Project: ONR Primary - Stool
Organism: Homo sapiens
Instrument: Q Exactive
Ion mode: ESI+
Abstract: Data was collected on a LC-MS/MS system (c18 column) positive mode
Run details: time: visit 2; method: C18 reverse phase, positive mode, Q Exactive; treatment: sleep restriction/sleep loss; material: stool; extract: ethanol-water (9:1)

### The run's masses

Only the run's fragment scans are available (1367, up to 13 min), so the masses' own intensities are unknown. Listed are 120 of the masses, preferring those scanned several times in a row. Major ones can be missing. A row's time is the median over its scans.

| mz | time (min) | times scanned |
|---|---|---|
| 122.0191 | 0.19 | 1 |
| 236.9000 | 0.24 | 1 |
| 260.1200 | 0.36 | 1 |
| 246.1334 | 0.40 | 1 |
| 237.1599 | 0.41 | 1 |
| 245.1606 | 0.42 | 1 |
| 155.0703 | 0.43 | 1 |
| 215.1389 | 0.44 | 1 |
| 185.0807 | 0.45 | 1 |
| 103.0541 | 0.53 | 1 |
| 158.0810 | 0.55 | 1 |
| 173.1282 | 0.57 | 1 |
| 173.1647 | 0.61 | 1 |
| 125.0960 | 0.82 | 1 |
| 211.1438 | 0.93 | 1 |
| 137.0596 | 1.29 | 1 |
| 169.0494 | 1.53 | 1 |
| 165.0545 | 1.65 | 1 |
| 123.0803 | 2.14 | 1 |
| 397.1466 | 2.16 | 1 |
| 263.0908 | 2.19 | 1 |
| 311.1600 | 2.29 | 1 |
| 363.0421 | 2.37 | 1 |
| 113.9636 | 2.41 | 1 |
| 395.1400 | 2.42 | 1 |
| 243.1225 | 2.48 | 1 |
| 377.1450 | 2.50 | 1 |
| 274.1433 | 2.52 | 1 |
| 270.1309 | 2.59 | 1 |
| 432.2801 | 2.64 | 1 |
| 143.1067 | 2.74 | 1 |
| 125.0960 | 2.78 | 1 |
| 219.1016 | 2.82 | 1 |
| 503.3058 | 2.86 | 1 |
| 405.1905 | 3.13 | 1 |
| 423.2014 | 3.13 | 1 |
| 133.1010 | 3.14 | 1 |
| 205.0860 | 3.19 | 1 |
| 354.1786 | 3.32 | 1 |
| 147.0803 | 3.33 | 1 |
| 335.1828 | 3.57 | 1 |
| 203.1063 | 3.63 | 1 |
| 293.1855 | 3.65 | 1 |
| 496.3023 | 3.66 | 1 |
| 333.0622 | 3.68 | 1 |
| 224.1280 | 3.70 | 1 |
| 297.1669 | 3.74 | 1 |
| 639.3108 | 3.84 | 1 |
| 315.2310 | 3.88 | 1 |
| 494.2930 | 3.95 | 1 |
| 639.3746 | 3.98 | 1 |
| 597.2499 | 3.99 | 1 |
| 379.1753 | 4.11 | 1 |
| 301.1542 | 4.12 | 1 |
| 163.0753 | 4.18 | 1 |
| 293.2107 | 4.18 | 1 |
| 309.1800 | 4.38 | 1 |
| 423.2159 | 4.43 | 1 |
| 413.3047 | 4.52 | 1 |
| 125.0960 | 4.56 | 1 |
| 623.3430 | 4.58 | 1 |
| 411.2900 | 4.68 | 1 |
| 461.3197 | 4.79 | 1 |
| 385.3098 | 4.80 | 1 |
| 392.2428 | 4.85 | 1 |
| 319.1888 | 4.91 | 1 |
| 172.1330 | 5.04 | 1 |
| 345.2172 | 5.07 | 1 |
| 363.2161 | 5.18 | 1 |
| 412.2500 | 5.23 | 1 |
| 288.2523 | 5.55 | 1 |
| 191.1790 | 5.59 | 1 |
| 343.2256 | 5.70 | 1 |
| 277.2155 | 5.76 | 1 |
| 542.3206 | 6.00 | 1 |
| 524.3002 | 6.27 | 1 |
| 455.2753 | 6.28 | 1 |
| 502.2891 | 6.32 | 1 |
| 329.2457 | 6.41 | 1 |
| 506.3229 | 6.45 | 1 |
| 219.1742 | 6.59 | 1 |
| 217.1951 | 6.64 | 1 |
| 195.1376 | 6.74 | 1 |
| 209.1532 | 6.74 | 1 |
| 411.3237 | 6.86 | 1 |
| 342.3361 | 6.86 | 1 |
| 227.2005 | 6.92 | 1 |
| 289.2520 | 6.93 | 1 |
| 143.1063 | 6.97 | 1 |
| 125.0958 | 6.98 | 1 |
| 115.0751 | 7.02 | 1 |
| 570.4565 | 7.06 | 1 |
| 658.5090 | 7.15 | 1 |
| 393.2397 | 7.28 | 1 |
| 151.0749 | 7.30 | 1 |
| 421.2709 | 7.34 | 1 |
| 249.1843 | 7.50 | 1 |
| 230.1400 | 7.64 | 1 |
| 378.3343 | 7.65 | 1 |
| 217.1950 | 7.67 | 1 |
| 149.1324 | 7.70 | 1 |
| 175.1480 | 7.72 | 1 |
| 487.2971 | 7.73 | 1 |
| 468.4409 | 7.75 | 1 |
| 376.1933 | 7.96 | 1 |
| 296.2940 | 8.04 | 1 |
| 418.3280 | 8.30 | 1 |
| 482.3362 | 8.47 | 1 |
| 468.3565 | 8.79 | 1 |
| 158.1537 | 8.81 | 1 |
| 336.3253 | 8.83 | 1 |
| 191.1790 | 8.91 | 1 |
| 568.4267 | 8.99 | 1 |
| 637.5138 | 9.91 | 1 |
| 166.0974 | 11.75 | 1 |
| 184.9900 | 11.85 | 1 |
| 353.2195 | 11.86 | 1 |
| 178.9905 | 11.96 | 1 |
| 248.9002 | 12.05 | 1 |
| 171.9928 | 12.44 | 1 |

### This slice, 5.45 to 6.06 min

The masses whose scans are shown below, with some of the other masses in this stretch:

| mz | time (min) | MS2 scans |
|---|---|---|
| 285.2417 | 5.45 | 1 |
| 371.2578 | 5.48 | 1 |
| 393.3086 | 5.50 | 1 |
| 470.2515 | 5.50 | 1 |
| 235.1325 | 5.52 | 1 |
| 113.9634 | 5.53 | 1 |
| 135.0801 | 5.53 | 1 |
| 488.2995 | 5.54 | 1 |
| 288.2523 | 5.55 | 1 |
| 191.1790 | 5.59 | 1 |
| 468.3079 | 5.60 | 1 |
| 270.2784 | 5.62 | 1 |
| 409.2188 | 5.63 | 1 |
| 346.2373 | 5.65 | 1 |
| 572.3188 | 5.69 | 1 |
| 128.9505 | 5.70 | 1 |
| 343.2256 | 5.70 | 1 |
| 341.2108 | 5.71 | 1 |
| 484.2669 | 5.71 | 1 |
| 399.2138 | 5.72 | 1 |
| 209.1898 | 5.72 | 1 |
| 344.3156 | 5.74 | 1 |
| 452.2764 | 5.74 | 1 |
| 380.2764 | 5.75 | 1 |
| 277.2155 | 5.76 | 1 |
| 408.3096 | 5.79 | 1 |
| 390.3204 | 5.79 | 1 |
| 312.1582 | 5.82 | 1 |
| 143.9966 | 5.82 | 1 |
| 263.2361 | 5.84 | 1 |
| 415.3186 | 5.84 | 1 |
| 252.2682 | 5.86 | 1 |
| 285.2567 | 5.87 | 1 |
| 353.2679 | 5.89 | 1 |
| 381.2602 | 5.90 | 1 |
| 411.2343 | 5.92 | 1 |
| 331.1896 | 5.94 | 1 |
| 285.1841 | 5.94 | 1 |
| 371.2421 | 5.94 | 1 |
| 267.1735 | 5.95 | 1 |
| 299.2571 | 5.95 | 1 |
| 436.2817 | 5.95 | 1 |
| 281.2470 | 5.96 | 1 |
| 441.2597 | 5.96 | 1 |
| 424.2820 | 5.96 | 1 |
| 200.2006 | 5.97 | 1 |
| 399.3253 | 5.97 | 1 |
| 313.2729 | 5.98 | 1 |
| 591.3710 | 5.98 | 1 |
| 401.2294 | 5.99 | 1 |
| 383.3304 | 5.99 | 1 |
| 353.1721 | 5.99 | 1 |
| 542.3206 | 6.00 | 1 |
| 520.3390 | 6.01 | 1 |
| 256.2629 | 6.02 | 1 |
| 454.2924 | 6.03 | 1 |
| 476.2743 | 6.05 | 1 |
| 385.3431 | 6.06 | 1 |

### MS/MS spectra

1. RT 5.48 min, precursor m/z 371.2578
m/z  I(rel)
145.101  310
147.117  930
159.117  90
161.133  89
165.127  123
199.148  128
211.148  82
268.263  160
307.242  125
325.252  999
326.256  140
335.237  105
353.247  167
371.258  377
The ion is C24H35O3+. Estimated probability 1.00. Class: Steroids and steroid derivatives.
Fragment ions: m/z 371.258 precursor | m/z 353.247 C24H33O2+ | m/z 335.237 C24H31O+ | m/z 325.252 C23H33O+ | m/z 307.242 C23H31+ | m/z 211.148 C16H19+ | m/z 199.148 C15H19+ | m/z 165.127 C11H17O+ | m/z 161.133 C12H17+ | m/z 159.117 C12H15+ | m/z 147.117 C11H15+ | m/z 145.101 C11H13+

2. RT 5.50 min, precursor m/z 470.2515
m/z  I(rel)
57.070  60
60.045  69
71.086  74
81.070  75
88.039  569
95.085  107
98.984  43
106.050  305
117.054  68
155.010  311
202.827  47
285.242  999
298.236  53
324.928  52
Tentatively the lipid LPS 14:0 (C20H40NO9P, [M+H]+). Estimated probability 0.58.
Fragment ions: m/z 285.242 C17H33O3+ | m/z 155.010 C3H8O5P+ | m/z 117.054 C5H9O3+ | m/z 106.050 C3H8NO3+ | m/z 98.984 H4O4P+ | m/z 95.085 C7H11+ | m/z 88.039 C3H6NO2+ | m/z 81.070 C6H9+ | m/z 71.086 C5H11+ | m/z 60.045 C2H6NO+ | m/z 57.070 C4H9+

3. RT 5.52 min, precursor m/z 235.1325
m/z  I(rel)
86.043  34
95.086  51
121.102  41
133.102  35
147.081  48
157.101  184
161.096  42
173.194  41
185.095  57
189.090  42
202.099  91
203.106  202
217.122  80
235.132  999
The ion is C14H19O3+. Estimated probability 0.99.
Fragment ions: m/z 235.132 precursor | m/z 217.122 C14H17O2+ | m/z 203.106 C13H15O2+ | m/z 202.099 C13H14O2+• | m/z 189.090 C12H13O2+ | m/z 185.095 C13H13O+ | m/z 161.096 C11H13O+ | m/z 157.101 C12H13+ | m/z 147.081 C10H11O+ | m/z 133.102 C10H13+ | m/z 121.102 C9H13+ | m/z 95.086 C7H11+

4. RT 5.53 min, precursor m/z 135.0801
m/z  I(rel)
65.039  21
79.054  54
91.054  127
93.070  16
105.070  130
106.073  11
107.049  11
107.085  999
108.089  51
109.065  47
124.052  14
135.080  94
The ion is C9H11O+. Estimated probability 1.00. Class: Benzene and substituted derivatives.
Fragment ions: m/z 135.080 precursor | m/z 109.065 C7H9O+ | m/z 107.085 C8H11+ | m/z 105.070 C8H9+ | m/z 91.054 C7H7+ | m/z 79.054 C6H7+

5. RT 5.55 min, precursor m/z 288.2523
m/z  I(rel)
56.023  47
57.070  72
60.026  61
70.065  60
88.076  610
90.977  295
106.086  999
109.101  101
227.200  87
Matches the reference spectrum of Lauryl diethanolamide. Formula C16H33NO3, ion [M+H]+, structure C(CCCCCCC)CCCC(=O)N(CCO)CCO. The spectrum does not place double bonds or branches. Compound class: Lipids and lipid-like molecules / Fatty Acyls.
Fragment ions: m/z 227.200 C14H27O2+ | m/z 109.101 C8H13+ | m/z 106.086 C4H12NO2+ | m/z 88.076 C4H10NO+ | m/z 70.065 C4H8N+ | m/z 57.070 C4H9+

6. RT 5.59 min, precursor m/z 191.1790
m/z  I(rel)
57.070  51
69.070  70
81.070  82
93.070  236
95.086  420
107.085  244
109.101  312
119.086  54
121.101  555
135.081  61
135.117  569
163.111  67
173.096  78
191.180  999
The ion is C14H23+. Estimated probability 1.00.
Fragment ions: m/z 191.180 precursor | m/z 135.117 C10H15+ | m/z 121.101 C9H13+ | m/z 119.086 C9H11+ | m/z 109.101 C8H13+ | m/z 107.085 C8H11+ | m/z 95.086 C7H11+ | m/z 93.070 C7H9+ | m/z 81.070 C6H9+ | m/z 69.070 C5H9+ | m/z 57.070 C4H9+

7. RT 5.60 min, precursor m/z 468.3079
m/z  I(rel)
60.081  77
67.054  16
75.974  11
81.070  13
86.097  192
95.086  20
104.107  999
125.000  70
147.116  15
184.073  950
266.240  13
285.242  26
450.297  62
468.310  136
LPC 14:0, C22H46NO7P, [M+H]+; lysophosphatidylcholine by its class-specific fragments. The spectrum gives chain length, not branching or attachment site.
Fragment ions: m/z 468.310 precursor | m/z 450.297 C22H45NO6P+ | m/z 184.073 C5H15NO4P+ | m/z 125.000 C2H6O4P+ | m/z 104.107 C5H14NO+ | m/z 86.097 C5H12N+ | m/z 60.081 C3H10N+

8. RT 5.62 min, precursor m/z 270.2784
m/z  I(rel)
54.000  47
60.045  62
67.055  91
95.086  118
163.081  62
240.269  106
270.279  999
Ion formula probably C17H36NO+. Estimated probability 0.82.
Fragment ions: m/z 270.279 precursor | m/z 240.269 C16H34N+ | m/z 95.086 C7H11+ | m/z 67.055 C5H7+ | m/z 60.045 C2H6NO+
Ranked candidates for C17H35NO [M+H]+: 1-deoxymethyl-3-dehydrosphinganine, CCCCCCCCCCCCCCCC(=O)CN 0.11 | something else 0.89

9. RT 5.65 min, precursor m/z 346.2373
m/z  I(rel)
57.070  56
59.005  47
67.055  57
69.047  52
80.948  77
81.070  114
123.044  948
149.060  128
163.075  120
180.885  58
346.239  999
The ion is C21H32NO3+. Estimated probability 1.00. Class: Phenols.
Fragment ions: m/z 346.239 precursor | m/z 163.075 C10H11O2+ | m/z 149.060 C9H9O2+ | m/z 123.044 C7H7O2+ | m/z 81.070 C6H9+ | m/z 67.055 C5H7+ | m/z 57.070 C4H9+

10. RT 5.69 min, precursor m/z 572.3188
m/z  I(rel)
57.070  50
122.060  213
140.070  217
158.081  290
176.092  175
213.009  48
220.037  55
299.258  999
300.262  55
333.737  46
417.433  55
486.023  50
Low-mass fragments fit 158.081 C7H12NO3+, 140.070 C7H10NO2+, 122.060 C7H8NO+, 57.070 C4H9+. No confident formula. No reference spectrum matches.

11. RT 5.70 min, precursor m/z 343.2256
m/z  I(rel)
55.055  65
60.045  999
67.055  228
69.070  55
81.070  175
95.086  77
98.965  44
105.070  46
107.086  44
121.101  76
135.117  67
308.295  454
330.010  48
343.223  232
Low-mass fragments fit 135.117 C10H15+, 121.101 C9H13+, 95.086 C7H11+, 81.070 C6H9+, 69.070 C5H9+, 67.055 C5H7+, 60.045 C2H6NO+, 55.055 C4H7+. No confident formula. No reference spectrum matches.

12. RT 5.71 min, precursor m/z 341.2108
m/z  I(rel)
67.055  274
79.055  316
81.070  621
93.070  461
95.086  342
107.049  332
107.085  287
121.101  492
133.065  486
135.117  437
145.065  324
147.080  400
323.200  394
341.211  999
The ion is C22H29O3+. Estimated probability 0.99.
Fragment ions: m/z 341.211 precursor | m/z 323.200 C22H27O2+ | m/z 147.080 C10H11O+ | m/z 145.065 C10H9O+ | m/z 135.117 C10H15+ | m/z 133.065 C9H9O+ | m/z 121.101 C9H13+ | m/z 107.085 C8H11+ | m/z 107.049 C7H7O+ | m/z 95.086 C7H11+ | m/z 93.070 C7H9+ | m/z 81.070 C6H9+ | m/z 79.055 C6H7+ | m/z 67.055 C5H7+

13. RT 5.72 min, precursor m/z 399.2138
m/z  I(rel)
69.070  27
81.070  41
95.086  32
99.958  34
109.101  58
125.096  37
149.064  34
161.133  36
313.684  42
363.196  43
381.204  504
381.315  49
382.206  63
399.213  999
The ion is C22H32NaO5+. Estimated probability 0.91.
Fragment ions: m/z 399.213 precursor | m/z 381.204 C22H30NaO4+ | m/z 161.133 C12H17+ | m/z 125.096 C8H13O+ | m/z 109.101 C8H13+ | m/z 95.086 C7H11+ | m/z 81.070 C6H9+ | m/z 69.070 C5H9+

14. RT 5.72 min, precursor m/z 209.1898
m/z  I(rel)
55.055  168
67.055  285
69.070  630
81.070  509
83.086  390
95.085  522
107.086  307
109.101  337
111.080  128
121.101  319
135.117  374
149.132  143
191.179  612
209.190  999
The ion is C14H25O+. Estimated probability 1.00. Class: Fatty Acyls.
Fragment ions: m/z 209.190 precursor | m/z 191.179 C14H23+ | m/z 149.132 C11H17+ | m/z 135.117 C10H15+ | m/z 121.101 C9H13+ | m/z 111.080 C7H11O+ | m/z 109.101 C8H13+ | m/z 107.086 C8H11+ | m/z 95.085 C7H11+ | m/z 83.086 C6H11+ | m/z 81.070 C6H9+ | m/z 69.070 C5H9+ | m/z 67.055 C5H7+ | m/z 55.055 C4H7+

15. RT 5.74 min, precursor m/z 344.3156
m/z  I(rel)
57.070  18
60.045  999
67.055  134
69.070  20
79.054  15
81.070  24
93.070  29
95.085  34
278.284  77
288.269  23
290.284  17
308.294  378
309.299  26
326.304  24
Likely formula C20H41NO3 ([M+H]+, ion C20H42NO3+). Estimated probability 0.96.
Fragment ions: m/z 308.294 C20H38NO+ | m/z 278.284 C19H36N+ | m/z 67.055 C5H7+ | m/z 60.045 C2H6NO+

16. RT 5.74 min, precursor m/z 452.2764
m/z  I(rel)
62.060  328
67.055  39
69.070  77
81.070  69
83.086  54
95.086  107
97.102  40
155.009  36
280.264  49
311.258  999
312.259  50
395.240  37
lysophosphatidylethanolamine; LPE 16:1; C21H42NO7P; [M+H]+. The chain is known only by its carbons and double bonds.
Fragment ions: m/z 311.258 C19H35O3+ | m/z 280.264 C18H34NO+ | m/z 95.086 C7H11+ | m/z 83.086 C6H11+ | m/z 81.070 C6H9+ | m/z 69.070 C5H9+ | m/z 62.060 C2H8NO+

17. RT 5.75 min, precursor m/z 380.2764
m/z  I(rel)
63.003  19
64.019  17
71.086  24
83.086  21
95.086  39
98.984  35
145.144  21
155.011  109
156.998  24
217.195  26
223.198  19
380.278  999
Low-mass fragments fit 95.086 C7H11+, 83.086 C6H11+, 71.086 C5H11+, 64.019 C4H2N+. No confident formula. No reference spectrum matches.

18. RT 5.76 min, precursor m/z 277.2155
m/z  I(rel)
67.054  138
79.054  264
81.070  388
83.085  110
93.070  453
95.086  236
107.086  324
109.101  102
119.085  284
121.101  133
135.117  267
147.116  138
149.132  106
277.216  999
The ion is C18H29O2+. Estimated probability 1.00. Class: Fatty Acyls.
Fragment ions: m/z 277.216 precursor | m/z 149.132 C11H17+ | m/z 147.116 C11H15+ | m/z 135.117 C10H15+ | m/z 121.101 C9H13+ | m/z 119.085 C9H11+ | m/z 109.101 C8H13+ | m/z 107.086 C8H11+ | m/z 95.086 C7H11+ | m/z 93.070 C7H9+ | m/z 83.085 C6H11+ | m/z 81.070 C6H9+ | m/z 79.054 C6H7+ | m/z 67.054 C5H7+

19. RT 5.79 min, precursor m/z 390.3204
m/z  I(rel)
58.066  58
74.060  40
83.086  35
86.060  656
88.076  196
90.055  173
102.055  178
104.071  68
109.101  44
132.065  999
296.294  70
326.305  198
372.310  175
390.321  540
Likely formula C21H43NO5 ([M+H]+, ion C21H44NO5+). Estimated probability 0.96.
Fragment ions: m/z 390.321 precursor | m/z 372.310 C21H42NO4+ | m/z 326.305 C20H40NO2+ | m/z 296.294 C19H38NO+ | m/z 132.065 C5H10NO3+ | m/z 109.101 C8H13+ | m/z 104.071 C4H10NO2+ | m/z 102.055 C4H8NO2+ | m/z 90.055 C3H8NO2+ | m/z 88.076 C4H10NO+ | m/z 86.060 C4H8NO+ | m/z 58.066 C3H8N+
Ranked candidates for C21H43NO5 [M+H]+: CCCCCCCCCCCCCCC(O)C(O)C(CO)NC(C)C(=O)O (in silico) 0.18 | something else 0.82

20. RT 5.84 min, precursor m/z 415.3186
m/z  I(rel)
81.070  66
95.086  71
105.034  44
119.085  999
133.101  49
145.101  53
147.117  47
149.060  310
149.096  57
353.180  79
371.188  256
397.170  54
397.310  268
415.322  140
The ion is C27H43O3+. Estimated probability 1.00. Class: Steroids and steroid derivatives.
Fragment ions: m/z 415.322 precursor | m/z 397.310 C27H41O2+ | m/z 149.096 C10H13O+ | m/z 149.060 C9H9O2+ | m/z 147.117 C11H15+ | m/z 145.101 C11H13+ | m/z 133.101 C10H13+ | m/z 119.085 C9H11+ | m/z 105.034 C7H5O+ | m/z 95.086 C7H11+ | m/z 81.070 C6H9+
Ranked candidates: CC(CCCC(C)C1CCC2C3=CC=C4CC(O)CCC4(C)C3CCC21C)C(=O)O as [M+H]+ 0.07 | trihydroxycholestanoic acid, CC(CCCC(C)C1CCC2C3C(O)CC4CC(O)CCC4(C)C3CC(O)C12C)C(=O)O as [M+H-2H2O]+ 0.05 | something else 0.88

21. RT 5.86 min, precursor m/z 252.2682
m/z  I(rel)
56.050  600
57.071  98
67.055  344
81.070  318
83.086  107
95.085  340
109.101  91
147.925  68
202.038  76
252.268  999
The ion is C17H34N+. Estimated probability 0.99.
Fragment ions: m/z 252.268 precursor | m/z 109.101 C8H13+ | m/z 95.085 C7H11+ | m/z 83.086 C6H11+ | m/z 81.070 C6H9+ | m/z 67.055 C5H7+ | m/z 57.071 C4H9+ | m/z 56.050 C3H6N+

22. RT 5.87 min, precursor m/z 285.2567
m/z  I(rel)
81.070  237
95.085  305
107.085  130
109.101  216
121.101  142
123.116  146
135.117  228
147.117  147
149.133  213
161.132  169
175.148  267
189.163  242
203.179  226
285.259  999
The ion is C21H33+. Estimated probability 1.00. Class: Steroids and steroid derivatives.
Fragment ions: m/z 285.259 precursor | m/z 203.179 C15H23+ | m/z 189.163 C14H21+ | m/z 175.148 C13H19+ | m/z 161.132 C12H17+ | m/z 149.133 C11H17+ | m/z 147.117 C11H15+ | m/z 135.117 C10H15+ | m/z 123.116 C9H15+ | m/z 121.101 C9H13+ | m/z 109.101 C8H13+ | m/z 107.085 C8H11+ | m/z 95.085 C7H11+ | m/z 81.070 C6H9+
Ranked candidates: pregnanediol, CC(O)C1CCC2C3CCC4CC(O)CCC4(C)C3CCC12C as [M+H-2H2O]+ 0.46 | 5alpha-pregnene-3beta-ol, C=CC1CCC2C3CCC4CC(O)CCC4(C)C3CCC12C as [M+H-H2O]+ 0.04 | something else 0.50

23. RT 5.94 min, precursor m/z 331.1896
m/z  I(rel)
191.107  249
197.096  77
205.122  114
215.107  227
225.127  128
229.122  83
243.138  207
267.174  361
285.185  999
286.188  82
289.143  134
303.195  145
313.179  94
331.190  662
C20H26O4, seen as [M+H]+. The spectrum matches carnosol, CC(C)c1cc2c(c(O)c1O)C13CCCC(C)(C)C1CC2OC3=O (MSI level 2). Compound class: Prenol lipids.
Fragment ions: m/z 331.190 precursor | m/z 313.179 C20H25O3+ | m/z 303.195 C19H27O3+ | m/z 289.143 C17H21O4+ | m/z 285.185 C19H25O2+ | m/z 267.174 C19H23O+ | m/z 243.138 C16H19O2+ | m/z 229.122 C15H17O2+ | m/z 225.127 C16H17O+ | m/z 215.107 C14H15O2+ | m/z 205.122 C13H17O2+ | m/z 197.096 C14H13O+ | m/z 191.107 C12H15O2+

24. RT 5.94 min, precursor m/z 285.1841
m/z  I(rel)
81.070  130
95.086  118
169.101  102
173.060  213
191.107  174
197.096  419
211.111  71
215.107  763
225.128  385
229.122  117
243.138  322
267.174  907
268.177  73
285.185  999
The ion is C19H25O2+. Possibly formed in the source. Estimated probability 0.99.
Fragment ions: m/z 285.185 precursor | m/z 267.174 C19H23O+ | m/z 243.138 C16H19O2+ | m/z 229.122 C15H17O2+ | m/z 225.128 C16H17O+ | m/z 215.107 C14H15O2+ | m/z 211.111 C15H15O+ | m/z 197.096 C14H13O+ | m/z 191.107 C12H15O2+ | m/z 173.060 C11H9O2+ | m/z 169.101 C13H13+ | m/z 95.086 C7H11+ | m/z 81.070 C6H9+

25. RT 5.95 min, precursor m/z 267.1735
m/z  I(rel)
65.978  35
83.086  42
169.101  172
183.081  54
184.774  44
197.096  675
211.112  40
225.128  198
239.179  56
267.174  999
The ion is C19H23O+. Possibly formed in the source. Estimated probability 1.00.
Fragment ions: m/z 267.174 precursor | m/z 239.179 C18H23+ | m/z 225.128 C16H17O+ | m/z 211.112 C15H15O+ | m/z 197.096 C14H13O+ | m/z 183.081 C13H11O+ | m/z 169.101 C13H13+ | m/z 83.086 C6H11+

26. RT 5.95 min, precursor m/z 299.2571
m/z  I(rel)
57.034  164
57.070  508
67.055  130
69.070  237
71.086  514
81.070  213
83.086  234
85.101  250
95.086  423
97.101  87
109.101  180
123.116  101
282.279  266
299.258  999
The ion is C18H35O3+. Estimated probability 1.00. Class: Glycerolipids.
Fragment ions: m/z 299.258 precursor | m/z 123.116 C9H15+ | m/z 109.101 C8H13+ | m/z 97.101 C7H13+ | m/z 95.086 C7H11+ | m/z 85.101 C6H13+ | m/z 83.086 C6H11+ | m/z 81.070 C6H9+ | m/z 71.086 C5H11+ | m/z 69.070 C5H9+ | m/z 67.055 C5H7+ | m/z 57.070 C4H9+ | m/z 57.034 C3H5O+

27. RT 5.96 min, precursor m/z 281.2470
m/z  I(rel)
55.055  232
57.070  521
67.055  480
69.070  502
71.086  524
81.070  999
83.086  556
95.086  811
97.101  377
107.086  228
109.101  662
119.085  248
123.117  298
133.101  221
The ion is C18H33O2+. Estimated probability 1.00.
Fragment ions: m/z 133.101 C10H13+ | m/z 123.117 C9H15+ | m/z 119.085 C9H11+ | m/z 109.101 C8H13+ | m/z 107.086 C8H11+ | m/z 97.101 C7H13+ | m/z 95.086 C7H11+ | m/z 83.086 C6H11+ | m/z 81.070 C6H9+ | m/z 71.086 C5H11+ | m/z 69.070 C5H9+ | m/z 67.055 C5H7+ | m/z 57.070 C4H9+ | m/z 55.055 C4H7+

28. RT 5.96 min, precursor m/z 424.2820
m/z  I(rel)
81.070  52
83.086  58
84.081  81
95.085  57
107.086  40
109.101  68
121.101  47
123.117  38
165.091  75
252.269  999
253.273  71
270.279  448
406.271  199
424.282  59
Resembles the [M+H]+ spectrum of LPE O-16:1 (m/z 438.2979); the precursor differs by -CH2. 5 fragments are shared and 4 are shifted. That gives C20H42NO6P ([M+H]+). Suggests one CH2 fewer (demethylated form or lower homolog). The scaffold is a hypothesis.
Fragment ions: m/z 424.282 precursor | m/z 406.271 C20H41NO5P+ | m/z 270.279 C17H36NO+ | m/z 252.269 C17H34N+ | m/z 95.085 C7H11+ | m/z 84.081 C5H10N+ | m/z 83.086 C6H11+ | m/z 81.070 C6H9+

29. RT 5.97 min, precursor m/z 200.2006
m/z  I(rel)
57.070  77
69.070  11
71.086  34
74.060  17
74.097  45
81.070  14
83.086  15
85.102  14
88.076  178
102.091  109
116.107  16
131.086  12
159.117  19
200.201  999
Likely formula C12H25NO ([M+H]+, ion C12H26NO+). Estimated probability 0.98. Class: Fatty Acyls.
Fragment ions: m/z 200.201 precursor | m/z 116.107 C6H14NO+ | m/z 102.091 C5H12NO+ | m/z 88.076 C4H10NO+ | m/z 85.102 C6H13+ | m/z 83.086 C6H11+ | m/z 81.070 C6H9+ | m/z 74.097 C4H12N+ | m/z 74.060 C3H8NO+ | m/z 71.086 C5H11+ | m/z 69.070 C5H9+ | m/z 57.070 C4H9+
Ranked candidates for C12H25NO [M+H]+: Dodecanamide, CCCCCCCCCCCC(N)=O 0.38 | N,N-Dimethyldecanamide, CCCCCCCCCC(=O)N(C)C 0.06 | something else 0.56

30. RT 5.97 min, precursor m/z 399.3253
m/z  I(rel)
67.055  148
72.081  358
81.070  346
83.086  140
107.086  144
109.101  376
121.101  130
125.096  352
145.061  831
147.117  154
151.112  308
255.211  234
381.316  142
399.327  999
The ion is C27H43O2+. Estimated probability 0.93. Class: Steroids and steroid derivatives.
Fragment ions: m/z 399.327 precursor | m/z 381.316 C27H41O+ | m/z 255.211 C19H27+ | m/z 151.112 C10H15O+ | m/z 147.117 C11H15+ | m/z 125.096 C8H13O+ | m/z 121.101 C9H13+ | m/z 109.101 C8H13+ | m/z 107.086 C8H11+ | m/z 83.086 C6H11+ | m/z 81.070 C6H9+ | m/z 67.055 C5H7+

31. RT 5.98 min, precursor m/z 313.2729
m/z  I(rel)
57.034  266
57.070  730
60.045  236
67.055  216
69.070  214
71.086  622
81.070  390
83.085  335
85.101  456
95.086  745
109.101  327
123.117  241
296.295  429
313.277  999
Low-mass fragments fit 123.117 C9H15+, 109.101 C8H13+, 95.086 C7H11+, 85.101 C6H13+, 83.085 C6H11+, 81.070 C6H9+, 71.086 C5H11+, 69.070 C5H9+, 67.055 C5H7+, 60.045 C2H6NO+, 57.070 C4H9+, 57.034 C3H5O+. No confident formula. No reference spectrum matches.

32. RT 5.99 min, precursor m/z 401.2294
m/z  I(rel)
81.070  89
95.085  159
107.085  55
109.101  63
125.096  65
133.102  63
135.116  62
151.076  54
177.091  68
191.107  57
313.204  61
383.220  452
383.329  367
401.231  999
Ion formula probably C22H34NaO5+. Estimated probability 0.84.
Fragment ions: m/z 401.231 precursor | m/z 383.220 C22H32NaO4+ | m/z 191.107 C12H15O2+ | m/z 177.091 C11H13O2+ | m/z 151.076 C9H11O2+ | m/z 135.116 C10H15+ | m/z 133.102 C10H13+ | m/z 125.096 C8H13O+ | m/z 109.101 C8H13+ | m/z 107.085 C8H11+ | m/z 95.085 C7H11+ | m/z 81.070 C6H9+

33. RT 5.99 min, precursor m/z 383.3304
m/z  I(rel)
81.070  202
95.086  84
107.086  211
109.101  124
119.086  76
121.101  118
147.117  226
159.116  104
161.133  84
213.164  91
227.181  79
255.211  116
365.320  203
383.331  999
The ion is C27H43O+. Estimated probability 1.00. Class: Steroids and steroid derivatives.
Fragment ions: m/z 383.331 precursor | m/z 365.320 C27H41+ | m/z 255.211 C19H27+ | m/z 213.164 C16H21+ | m/z 161.133 C12H17+ | m/z 159.116 C12H15+ | m/z 147.117 C11H15+ | m/z 121.101 C9H13+ | m/z 119.086 C9H11+ | m/z 109.101 C8H13+ | m/z 107.086 C8H11+ | m/z 95.086 C7H11+ | m/z 81.070 C6H9+

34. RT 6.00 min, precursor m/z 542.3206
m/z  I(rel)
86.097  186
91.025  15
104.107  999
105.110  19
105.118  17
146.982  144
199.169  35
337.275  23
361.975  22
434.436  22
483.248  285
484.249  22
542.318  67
Likely formula C26H50NO7P ([M+Na]+, ion C26H50NNaO7P+). Estimated probability 0.99. Class: Glycerophospholipids.
Fragment ions: m/z 542.318 precursor | m/z 483.248 C23H41NaO7P+ | m/z 146.982 C2H5NaO4P+ | m/z 104.107 C5H14NO+ | m/z 86.097 C5H12N+

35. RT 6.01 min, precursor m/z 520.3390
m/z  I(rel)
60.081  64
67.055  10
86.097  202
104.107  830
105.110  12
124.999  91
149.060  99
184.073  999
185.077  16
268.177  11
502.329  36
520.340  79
Appears at about the same time as scan 34, and the two masses fit one molecule, C26H50NO7P, as [M+Na]+ there and [M+H]+ here. LPC 18:2, C26H50NO7P, [M+H]+; lysophosphatidylcholine by its class-specific fragments. Double-bond position and branching are not determined.
Fragment ions: m/z 520.340 precursor | m/z 184.073 C5H15NO4P+ | m/z 149.060 C9H9O2+ | m/z 124.999 C2H6O4P+ | m/z 104.107 C5H14NO+ | m/z 86.097 C5H12N+ | m/z 60.081 C3H10N+

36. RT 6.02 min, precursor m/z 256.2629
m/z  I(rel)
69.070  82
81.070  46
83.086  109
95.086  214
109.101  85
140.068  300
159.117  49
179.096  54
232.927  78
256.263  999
The ion is C16H34NO+. Estimated probability 0.92.
Fragment ions: m/z 256.263 precursor | m/z 109.101 C8H13+ | m/z 95.086 C7H11+ | m/z 83.086 C6H11+ | m/z 81.070 C6H9+ | m/z 69.070 C5H9+

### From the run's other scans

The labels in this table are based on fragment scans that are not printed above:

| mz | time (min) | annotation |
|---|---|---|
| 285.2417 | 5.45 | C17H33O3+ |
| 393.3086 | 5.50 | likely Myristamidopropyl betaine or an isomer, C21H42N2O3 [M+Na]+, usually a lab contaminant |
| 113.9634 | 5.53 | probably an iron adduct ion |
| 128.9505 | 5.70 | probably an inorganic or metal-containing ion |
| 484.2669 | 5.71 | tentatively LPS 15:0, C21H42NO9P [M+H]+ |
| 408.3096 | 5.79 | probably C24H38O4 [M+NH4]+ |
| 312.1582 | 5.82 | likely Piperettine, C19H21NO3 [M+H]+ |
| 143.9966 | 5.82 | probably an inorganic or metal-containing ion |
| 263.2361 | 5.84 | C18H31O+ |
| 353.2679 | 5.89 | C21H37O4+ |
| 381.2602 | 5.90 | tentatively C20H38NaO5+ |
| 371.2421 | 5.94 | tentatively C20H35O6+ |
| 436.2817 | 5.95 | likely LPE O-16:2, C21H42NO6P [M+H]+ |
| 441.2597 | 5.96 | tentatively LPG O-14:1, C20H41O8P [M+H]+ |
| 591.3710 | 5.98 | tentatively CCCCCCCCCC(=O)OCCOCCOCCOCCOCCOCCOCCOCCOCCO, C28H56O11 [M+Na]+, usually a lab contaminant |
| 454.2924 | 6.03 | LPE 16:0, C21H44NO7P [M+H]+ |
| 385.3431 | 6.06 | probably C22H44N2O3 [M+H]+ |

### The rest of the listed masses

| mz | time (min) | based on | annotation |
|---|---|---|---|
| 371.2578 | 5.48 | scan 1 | C24H35O3+ |
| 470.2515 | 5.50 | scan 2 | tentatively LPS 14:0, C20H40NO9P [M+H]+ |
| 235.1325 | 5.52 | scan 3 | C14H19O3+ |
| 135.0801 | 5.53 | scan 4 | C9H11O+ |
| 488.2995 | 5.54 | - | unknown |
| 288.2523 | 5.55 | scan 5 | putatively Lauryl diethanolamide or an isomer, C16H33NO3 [M+H]+, usually a lab contaminant |
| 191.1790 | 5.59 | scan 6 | C14H23+ |
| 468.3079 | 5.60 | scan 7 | LPC 14:0, C22H46NO7P [M+H]+ |
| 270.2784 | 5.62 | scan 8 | tentatively C17H36NO+ |
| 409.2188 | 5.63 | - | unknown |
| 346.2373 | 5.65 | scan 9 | C21H32NO3+ |
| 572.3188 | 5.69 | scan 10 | unknown |
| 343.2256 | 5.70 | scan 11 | unknown |
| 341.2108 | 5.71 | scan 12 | C22H29O3+ |
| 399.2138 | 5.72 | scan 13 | C22H32NaO5+ |
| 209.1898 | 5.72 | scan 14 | C14H25O+ |
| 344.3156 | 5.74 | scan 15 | probably C20H41NO3 [M+H]+ |
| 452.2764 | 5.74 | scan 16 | LPE 16:1, C21H42NO7P [M+H]+ |
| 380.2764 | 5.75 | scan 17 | unknown |
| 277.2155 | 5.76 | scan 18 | C18H29O2+ |
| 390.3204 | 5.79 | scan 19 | probably C21H43NO5 [M+H]+ |
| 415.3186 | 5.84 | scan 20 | C27H43O3+ |
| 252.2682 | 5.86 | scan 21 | C17H34N+ |
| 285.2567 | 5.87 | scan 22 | C21H33+ |
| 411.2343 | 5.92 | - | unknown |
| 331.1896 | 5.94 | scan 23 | putatively carnosol, C20H26O4 [M+H]+ |
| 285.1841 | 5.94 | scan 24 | C19H25O2+ |
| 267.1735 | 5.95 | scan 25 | C19H23O+ |
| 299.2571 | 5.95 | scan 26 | C18H35O3+ |
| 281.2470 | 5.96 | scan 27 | C18H33O2+ |
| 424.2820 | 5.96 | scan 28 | probably C20H42NO6P [M+H]+ |
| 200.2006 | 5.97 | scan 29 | probably C12H25NO [M+H]+ |
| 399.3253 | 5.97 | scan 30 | C27H43O2+ |
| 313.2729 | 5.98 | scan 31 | unknown |
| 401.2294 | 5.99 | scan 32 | tentatively C22H34NaO5+ |
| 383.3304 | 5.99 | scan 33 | C27H43O+ |
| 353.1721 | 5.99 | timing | probably [M+Na]+ of the molecule that gives 331.1896 (putatively carnosol) |
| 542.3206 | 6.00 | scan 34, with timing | probably [M+Na]+ of the molecule that gives 520.3390 (LPC 18:2) |
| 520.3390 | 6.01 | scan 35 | LPC 18:2, C26H50NO7P [M+H]+ |
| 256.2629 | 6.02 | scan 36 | C16H34NO+ |
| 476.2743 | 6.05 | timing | probably [M+Na]+ of the molecule that gives 454.2924 (LPE 16:0) |

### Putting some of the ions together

- At 5.94 min, 2 masses probably come from one molecule, putatively carnosol (C20H26O4): 331.1896 [M+H]+ and 353.1721 [M+Na]+.
- At 6.01 min, 2 masses probably come from one molecule, LPC 18:2 (C26H50NO7P): 520.3390 [M+H]+ and 542.3206 [M+Na]+.
- At 6.03 min, 2 masses probably come from one molecule, LPE 16:0 (C21H44NO7P): 454.2924 [M+H]+ and 476.2743 [M+Na]+.